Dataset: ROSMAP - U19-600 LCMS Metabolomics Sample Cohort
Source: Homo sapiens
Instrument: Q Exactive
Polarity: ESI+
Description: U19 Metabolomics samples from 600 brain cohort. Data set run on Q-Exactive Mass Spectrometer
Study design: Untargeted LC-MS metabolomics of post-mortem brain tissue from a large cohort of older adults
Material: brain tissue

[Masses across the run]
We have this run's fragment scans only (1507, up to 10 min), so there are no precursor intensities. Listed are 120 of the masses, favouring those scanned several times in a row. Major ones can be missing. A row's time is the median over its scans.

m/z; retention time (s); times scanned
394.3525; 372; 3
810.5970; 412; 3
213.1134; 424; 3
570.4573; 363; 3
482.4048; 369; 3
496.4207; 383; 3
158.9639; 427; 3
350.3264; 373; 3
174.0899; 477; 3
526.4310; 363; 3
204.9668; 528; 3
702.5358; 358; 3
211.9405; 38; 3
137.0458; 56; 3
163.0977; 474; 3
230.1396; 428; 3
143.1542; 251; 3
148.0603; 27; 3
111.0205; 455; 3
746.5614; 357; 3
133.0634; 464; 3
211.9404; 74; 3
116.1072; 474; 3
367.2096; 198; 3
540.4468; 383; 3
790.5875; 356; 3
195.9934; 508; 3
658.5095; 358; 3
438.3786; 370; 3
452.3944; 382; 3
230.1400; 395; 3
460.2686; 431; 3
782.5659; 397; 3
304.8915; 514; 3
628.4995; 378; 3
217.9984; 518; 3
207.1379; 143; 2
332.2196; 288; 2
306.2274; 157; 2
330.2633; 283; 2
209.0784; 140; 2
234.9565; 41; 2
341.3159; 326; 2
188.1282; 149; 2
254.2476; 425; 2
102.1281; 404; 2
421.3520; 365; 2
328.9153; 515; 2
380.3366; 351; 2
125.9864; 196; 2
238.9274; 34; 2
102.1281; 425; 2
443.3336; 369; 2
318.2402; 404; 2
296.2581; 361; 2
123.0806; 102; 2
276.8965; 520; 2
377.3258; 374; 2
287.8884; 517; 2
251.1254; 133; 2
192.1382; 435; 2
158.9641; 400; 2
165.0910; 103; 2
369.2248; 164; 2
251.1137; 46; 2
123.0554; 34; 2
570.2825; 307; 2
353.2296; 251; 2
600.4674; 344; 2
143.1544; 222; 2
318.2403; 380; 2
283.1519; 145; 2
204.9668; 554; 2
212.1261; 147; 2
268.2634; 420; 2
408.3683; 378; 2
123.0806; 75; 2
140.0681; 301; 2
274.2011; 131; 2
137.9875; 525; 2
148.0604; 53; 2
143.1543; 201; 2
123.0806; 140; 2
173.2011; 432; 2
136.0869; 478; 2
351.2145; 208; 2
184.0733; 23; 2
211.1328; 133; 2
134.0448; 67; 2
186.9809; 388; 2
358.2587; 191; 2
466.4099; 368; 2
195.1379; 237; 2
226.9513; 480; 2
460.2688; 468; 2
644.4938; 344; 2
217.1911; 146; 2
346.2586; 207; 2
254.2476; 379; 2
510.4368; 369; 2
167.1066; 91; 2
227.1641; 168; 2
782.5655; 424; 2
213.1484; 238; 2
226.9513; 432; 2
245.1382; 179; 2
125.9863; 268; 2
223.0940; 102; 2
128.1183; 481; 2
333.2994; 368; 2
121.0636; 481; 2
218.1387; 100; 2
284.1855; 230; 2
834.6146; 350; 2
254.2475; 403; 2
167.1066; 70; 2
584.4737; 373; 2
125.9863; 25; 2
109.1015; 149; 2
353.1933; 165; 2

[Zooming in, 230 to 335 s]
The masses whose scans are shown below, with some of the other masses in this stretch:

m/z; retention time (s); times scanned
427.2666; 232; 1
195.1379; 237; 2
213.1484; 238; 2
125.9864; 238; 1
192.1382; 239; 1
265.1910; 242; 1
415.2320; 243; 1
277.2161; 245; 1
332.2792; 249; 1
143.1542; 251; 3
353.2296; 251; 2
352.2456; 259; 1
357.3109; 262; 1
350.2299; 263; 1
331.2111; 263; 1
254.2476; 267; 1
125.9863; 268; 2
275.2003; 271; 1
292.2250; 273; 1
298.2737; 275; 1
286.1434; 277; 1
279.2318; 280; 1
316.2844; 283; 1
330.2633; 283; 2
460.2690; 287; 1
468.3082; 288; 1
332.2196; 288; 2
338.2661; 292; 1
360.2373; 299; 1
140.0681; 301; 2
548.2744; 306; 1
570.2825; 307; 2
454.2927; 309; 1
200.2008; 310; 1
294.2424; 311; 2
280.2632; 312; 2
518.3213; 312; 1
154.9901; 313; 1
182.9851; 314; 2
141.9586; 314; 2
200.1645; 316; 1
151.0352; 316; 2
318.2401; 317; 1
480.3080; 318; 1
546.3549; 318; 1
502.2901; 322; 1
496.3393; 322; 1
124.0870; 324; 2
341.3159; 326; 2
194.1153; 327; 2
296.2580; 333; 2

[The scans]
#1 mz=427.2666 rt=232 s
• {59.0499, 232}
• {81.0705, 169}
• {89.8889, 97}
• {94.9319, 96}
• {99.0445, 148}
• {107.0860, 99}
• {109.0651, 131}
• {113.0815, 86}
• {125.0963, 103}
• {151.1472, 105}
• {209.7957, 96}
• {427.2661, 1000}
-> C21H40NaO7+; most likely C21H40O7 as [M+Na]+. No structure assigned. This ion alone may not settle the call. (p = 0.91)

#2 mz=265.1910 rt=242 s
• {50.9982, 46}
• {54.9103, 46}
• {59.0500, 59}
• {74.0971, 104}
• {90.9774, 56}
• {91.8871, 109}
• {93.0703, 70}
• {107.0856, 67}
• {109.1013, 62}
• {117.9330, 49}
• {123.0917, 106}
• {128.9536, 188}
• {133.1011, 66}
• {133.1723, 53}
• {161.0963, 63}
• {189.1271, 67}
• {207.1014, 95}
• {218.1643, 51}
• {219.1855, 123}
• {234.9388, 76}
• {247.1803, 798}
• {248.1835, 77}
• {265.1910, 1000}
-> Fragment formulas: 247.1803 C15H23N2O+, 219.1855 C14H23N2+. Ion formula C15H25N2O2+; adduct and structure open. (p = 0.95)

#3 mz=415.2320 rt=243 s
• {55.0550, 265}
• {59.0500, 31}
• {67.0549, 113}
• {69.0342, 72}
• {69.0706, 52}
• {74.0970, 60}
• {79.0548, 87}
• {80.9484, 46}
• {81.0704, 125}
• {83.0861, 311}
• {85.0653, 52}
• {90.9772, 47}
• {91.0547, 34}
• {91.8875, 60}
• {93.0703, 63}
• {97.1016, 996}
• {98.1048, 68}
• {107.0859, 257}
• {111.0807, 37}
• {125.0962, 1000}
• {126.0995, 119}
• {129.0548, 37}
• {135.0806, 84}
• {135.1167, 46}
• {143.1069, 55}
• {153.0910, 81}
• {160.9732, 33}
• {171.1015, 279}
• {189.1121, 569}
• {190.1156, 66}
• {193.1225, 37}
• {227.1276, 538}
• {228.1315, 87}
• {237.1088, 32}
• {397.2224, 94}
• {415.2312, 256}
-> Peaks explained: 227.1276 C12H19O4+, 189.1121 C9H17O4+, 171.1015 C9H15O3+, 125.0962 C8H13O+, 97.1016 C7H13+, 83.0861 C6H11+. Ion formula C21H35O8+; adduct and structure open. (p = 0.94)

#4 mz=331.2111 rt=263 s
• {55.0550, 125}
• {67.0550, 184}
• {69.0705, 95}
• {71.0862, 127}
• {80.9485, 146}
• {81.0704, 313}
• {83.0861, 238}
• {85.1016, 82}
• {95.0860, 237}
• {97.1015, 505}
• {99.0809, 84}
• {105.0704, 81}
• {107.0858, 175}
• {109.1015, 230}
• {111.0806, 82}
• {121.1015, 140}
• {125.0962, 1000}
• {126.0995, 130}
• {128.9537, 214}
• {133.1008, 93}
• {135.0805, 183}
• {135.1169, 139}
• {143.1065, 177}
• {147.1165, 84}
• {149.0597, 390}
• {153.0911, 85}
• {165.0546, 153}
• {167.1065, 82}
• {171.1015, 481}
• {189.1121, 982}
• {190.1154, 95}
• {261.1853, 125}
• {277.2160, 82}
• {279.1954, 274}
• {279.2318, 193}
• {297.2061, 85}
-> Assigned ions: 189.1121 C9H17O4+, 171.1015 C9H15O3+, 149.0597 C9H9O2+, 125.0962 C8H13O+, 97.1015 C7H13+, 81.0704 C6H9+. C17H31O6+; most likely C17H30O6 as [M+H]+. No structure assigned. (p = 0.91).
Possible structures for C17H30O6 [M+H]+ (probability): O=C(O)CCCCCCCOC(=O)CCCCCCCC(=O)O (in silico) (10%); none of these (90%)

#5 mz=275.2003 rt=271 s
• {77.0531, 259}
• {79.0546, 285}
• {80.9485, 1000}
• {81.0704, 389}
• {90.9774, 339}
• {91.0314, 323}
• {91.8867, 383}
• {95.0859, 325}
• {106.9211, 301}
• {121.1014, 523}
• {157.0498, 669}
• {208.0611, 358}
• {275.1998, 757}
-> Ion formula C18H27O2+; adduct and structure open. This ion alone may not settle the call.

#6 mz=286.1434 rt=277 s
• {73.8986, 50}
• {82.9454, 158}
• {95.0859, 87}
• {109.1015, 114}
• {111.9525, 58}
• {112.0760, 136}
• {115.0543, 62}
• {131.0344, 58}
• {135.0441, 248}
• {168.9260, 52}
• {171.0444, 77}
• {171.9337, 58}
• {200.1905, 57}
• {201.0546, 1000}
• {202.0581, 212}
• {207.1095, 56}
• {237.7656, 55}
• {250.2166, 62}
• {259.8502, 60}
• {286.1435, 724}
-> [M+H]+ of C17H19NO3; a weak lead is Piperine, O=C(C=CC=Cc1ccc2c(c1)OCO2)N1CCCCC1 or something close to it. (p = 0.56). Likely class: Benzodioxoles. This scan alone may not settle the call.
Possible structures for C17H19NO3 [M+H]+ (probability): Piperine, O=C(C=CC=Cc1ccc2c(c1)OCO2)N1CCCCC1 (35%); none of these (65%)

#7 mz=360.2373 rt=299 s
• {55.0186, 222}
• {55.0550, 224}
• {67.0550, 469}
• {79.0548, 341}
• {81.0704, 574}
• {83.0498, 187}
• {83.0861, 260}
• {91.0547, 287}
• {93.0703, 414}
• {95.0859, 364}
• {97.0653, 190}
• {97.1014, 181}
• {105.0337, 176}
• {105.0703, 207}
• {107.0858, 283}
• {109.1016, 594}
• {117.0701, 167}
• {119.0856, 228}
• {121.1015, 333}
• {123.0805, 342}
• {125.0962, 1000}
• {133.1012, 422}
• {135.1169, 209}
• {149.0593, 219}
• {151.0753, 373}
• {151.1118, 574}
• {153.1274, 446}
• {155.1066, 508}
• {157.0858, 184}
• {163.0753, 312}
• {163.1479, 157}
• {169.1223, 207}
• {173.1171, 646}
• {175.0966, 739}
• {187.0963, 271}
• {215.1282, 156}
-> Fragments: 175.0966 C8H15O4+, 125.0962 C8H13O+. C18H34NO6+; most likely C18H30O6 as [M+NH4]+. No structure assigned. (p = 0.86)

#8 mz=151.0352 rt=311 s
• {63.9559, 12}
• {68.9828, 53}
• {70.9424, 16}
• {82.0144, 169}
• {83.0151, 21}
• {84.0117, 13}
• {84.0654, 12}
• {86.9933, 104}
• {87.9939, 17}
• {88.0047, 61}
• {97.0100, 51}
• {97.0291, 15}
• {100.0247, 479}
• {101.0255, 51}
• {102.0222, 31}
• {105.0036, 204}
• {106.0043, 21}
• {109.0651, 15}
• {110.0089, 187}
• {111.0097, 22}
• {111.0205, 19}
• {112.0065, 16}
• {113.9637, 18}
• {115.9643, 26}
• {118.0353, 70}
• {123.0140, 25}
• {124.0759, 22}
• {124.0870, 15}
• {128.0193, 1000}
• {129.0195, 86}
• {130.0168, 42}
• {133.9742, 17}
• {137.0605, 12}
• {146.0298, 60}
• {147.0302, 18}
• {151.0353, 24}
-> Likely magnesium adduct ion: MgC5H7N2O2+. (p = 0.79)

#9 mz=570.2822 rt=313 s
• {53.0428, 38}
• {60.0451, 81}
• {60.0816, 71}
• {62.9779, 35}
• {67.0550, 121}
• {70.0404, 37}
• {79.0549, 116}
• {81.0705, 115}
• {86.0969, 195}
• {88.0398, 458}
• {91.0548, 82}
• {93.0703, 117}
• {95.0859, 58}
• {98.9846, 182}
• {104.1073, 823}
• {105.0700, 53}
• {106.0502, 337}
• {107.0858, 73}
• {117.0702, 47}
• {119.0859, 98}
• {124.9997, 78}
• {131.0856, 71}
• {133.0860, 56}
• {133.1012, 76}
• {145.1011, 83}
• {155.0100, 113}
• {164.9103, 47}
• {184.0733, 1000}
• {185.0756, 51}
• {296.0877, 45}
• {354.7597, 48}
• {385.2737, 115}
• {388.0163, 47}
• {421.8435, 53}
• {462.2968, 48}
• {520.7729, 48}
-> Fragments: 184.0733 C5H15NO4P+, 106.0502 C3H8NO3+, 104.1073 C5H14NO+, 98.9846 H4O4P+, 88.0398 C3H6NO2+, 86.0969 C5H12N+. Tentatively the lipid LPS 22:6 (C28H44NO9P, [M+H]+). (p = 0.61)

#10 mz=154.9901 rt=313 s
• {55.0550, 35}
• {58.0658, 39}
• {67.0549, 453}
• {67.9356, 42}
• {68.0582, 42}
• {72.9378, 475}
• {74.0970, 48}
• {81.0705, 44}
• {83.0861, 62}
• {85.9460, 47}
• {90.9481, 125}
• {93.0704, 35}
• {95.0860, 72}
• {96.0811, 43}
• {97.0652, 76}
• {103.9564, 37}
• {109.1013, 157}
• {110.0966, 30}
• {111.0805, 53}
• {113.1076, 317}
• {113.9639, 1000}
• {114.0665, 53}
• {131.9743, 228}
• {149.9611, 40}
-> Likely iron adduct ion: FeC4H7N2O+. (p = 0.94)

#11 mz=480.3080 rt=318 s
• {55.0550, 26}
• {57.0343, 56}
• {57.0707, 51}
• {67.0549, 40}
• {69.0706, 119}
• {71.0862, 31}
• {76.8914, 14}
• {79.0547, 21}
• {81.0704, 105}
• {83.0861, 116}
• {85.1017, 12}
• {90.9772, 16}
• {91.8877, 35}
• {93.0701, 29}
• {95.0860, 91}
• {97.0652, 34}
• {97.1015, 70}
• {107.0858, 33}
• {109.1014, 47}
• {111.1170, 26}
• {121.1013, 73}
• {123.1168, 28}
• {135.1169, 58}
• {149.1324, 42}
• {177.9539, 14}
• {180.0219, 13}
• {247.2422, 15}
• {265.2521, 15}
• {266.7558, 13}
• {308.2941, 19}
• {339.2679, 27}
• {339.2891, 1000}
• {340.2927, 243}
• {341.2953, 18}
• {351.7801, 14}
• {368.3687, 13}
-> LPE 18:1, C23H46NO7P, [M+H]+; lysophosphatidylethanolamine by its class-specific fragments.

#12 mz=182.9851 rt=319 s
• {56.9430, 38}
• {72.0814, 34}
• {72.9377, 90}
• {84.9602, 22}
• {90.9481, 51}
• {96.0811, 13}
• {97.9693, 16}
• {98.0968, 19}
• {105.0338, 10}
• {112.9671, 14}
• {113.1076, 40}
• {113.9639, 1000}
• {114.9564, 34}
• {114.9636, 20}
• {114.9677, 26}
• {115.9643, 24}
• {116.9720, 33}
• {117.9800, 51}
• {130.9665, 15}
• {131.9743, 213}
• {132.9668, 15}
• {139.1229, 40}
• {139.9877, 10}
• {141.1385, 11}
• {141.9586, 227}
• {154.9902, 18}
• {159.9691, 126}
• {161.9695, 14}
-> Likely inorganic or metal-containing ion. (p = 0.80)

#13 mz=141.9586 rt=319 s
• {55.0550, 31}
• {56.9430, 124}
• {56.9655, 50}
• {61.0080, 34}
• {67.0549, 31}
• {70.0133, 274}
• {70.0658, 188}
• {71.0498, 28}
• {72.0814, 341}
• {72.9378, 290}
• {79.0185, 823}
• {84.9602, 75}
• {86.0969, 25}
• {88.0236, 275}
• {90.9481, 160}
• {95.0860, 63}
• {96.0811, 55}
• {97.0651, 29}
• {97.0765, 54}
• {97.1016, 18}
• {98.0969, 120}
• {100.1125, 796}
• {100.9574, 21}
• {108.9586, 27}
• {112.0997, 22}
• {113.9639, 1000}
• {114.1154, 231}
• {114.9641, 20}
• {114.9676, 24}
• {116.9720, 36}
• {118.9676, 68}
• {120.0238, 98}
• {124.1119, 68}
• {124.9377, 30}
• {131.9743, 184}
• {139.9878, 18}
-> Likely iron adduct ion: FeC3H4NO2+. This scan alone may not settle the call. (p = 0.95)

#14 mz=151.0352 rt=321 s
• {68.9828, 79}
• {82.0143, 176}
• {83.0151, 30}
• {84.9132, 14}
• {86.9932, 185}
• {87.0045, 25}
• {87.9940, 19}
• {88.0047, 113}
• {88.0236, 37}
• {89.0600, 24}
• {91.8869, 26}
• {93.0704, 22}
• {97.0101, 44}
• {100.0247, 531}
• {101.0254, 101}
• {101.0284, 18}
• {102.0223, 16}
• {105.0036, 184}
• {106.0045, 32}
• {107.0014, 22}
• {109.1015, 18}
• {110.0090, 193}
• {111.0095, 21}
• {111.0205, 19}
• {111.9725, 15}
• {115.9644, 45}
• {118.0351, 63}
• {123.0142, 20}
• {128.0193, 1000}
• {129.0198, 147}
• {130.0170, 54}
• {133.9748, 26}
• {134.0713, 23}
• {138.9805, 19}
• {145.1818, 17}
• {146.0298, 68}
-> Likely magnesium adduct ion: MgC5H7N2O2+. (p = 0.79)

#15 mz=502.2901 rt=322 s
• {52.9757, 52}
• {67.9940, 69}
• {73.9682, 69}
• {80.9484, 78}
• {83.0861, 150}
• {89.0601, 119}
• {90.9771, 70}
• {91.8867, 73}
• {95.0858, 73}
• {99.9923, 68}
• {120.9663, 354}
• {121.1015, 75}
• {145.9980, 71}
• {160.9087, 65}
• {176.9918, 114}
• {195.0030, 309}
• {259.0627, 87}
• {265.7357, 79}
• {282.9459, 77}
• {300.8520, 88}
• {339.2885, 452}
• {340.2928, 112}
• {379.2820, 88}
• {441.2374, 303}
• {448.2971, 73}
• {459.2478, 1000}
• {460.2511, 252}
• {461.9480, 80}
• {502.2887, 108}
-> Appears at about the same time as scan 11, and the two masses fit one molecule, C23H46NO7P, as [M+H]+ there and [M+Na]+ here. The ion is then C23H46NNaO7P+.

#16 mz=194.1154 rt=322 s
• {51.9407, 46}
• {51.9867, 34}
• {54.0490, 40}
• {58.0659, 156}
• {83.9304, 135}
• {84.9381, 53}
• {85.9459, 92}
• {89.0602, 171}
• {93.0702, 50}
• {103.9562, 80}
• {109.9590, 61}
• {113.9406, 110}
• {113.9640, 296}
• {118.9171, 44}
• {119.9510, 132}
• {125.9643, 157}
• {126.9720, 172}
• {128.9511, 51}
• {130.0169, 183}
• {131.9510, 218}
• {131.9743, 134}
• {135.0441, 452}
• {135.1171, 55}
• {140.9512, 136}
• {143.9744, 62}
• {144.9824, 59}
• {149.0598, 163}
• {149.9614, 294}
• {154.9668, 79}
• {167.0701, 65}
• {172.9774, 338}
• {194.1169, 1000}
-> Likely inorganic or metal-containing ion. This scan alone may not settle the call. (p = 0.78)

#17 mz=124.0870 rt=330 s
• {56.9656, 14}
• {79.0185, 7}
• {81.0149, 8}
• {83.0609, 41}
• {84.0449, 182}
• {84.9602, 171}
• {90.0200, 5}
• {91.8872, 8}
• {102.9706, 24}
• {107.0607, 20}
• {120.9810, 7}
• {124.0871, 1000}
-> Neutral losses: NH3 to 107.0607. Ion formula C6H10N3+; adduct and structure open. This scan alone may not settle the call.

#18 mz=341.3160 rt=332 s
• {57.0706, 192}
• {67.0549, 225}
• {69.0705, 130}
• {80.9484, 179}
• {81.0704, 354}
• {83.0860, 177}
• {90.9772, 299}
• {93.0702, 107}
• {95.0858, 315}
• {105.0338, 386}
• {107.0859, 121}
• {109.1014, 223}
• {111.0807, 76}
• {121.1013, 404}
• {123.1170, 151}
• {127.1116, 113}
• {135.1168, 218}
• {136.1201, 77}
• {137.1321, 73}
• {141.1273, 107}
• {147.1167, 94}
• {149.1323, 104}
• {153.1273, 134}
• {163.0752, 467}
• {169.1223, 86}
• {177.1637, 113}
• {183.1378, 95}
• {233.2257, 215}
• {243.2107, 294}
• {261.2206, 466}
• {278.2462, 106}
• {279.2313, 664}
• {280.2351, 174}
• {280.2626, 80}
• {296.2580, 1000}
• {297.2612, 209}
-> Neutral losses: C2H7N to 296.2580. Best ion formula, uncertain: C20H41N2O2+. This scan alone may not settle the call.

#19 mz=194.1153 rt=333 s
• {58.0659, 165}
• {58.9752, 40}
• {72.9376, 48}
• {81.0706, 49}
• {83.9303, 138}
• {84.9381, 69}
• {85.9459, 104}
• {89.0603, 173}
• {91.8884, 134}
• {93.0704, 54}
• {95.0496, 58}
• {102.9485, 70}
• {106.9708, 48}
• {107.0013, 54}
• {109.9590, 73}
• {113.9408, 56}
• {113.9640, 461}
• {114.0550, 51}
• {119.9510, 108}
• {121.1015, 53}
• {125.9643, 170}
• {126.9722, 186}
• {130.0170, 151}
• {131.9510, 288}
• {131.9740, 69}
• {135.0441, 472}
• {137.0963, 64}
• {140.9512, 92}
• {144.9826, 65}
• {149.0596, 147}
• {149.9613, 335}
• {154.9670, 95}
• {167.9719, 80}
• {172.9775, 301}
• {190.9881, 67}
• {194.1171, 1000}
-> Likely inorganic or metal-containing ion. This scan alone may not settle the call. (p = 0.78)

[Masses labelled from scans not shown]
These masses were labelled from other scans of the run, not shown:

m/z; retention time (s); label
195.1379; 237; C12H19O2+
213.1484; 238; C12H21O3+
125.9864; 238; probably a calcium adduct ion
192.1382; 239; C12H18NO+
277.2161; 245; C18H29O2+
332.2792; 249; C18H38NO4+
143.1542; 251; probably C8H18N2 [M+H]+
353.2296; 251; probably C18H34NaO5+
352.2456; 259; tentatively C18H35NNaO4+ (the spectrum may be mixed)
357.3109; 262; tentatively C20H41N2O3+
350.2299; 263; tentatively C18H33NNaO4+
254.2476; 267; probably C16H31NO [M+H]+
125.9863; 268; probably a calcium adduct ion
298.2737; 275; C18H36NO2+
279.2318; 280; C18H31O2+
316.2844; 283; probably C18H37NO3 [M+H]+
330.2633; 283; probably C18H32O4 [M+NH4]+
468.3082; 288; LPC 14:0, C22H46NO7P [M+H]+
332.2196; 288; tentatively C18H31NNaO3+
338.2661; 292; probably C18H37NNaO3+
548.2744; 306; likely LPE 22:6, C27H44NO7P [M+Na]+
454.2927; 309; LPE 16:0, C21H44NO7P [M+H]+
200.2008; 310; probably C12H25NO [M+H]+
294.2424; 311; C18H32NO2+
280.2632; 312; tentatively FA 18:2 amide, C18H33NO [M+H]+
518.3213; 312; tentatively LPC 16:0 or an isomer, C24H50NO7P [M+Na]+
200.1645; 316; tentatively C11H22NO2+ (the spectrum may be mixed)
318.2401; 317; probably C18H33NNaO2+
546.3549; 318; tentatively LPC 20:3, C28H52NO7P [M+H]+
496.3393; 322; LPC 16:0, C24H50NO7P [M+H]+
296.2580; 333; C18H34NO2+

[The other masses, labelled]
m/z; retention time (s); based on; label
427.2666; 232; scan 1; probably C21H40O7 [M+Na]+
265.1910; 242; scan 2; C15H25N2O2+
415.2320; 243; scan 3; C21H35O8+
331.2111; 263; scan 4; probably C17H30O6 [M+H]+
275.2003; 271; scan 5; probably C18H27O2+
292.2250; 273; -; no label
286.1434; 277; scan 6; tentatively Piperine or an isomer, C17H19NO3 [M+H]+
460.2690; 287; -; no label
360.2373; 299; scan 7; probably C18H30O6 [M+NH4]+
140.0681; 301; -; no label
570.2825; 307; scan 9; tentatively LPS 22:6, C28H44NO9P [M+H]+
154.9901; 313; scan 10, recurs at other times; probably an iron adduct ion (perhaps background, or a peak's tail)
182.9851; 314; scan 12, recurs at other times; probably an inorganic or metal-containing ion (perhaps background, or a peak's tail)
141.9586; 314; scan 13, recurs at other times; probably an iron adduct ion (perhaps background, or a peak's tail)
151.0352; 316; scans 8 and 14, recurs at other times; probably a magnesium adduct ion (perhaps background, or a peak's tail)
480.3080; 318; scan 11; LPE 18:1, C23H46NO7P [M+H]+
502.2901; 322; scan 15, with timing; probably [M+Na]+ of the molecule that gives 480.3080 (LPE 18:1)
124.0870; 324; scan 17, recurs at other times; probably C6H10N3+ (perhaps background, or a peak's tail)
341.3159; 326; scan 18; tentatively C20H41N2O2+
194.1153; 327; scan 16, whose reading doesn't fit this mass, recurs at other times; no label (perhaps background, or a peak's tail)

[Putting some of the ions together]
- At 318 s, 2 masses probably come from one molecule, LPE 18:1 (C23H46NO7P): 480.3080 [M+H]+ and 502.2901 [M+Na]+.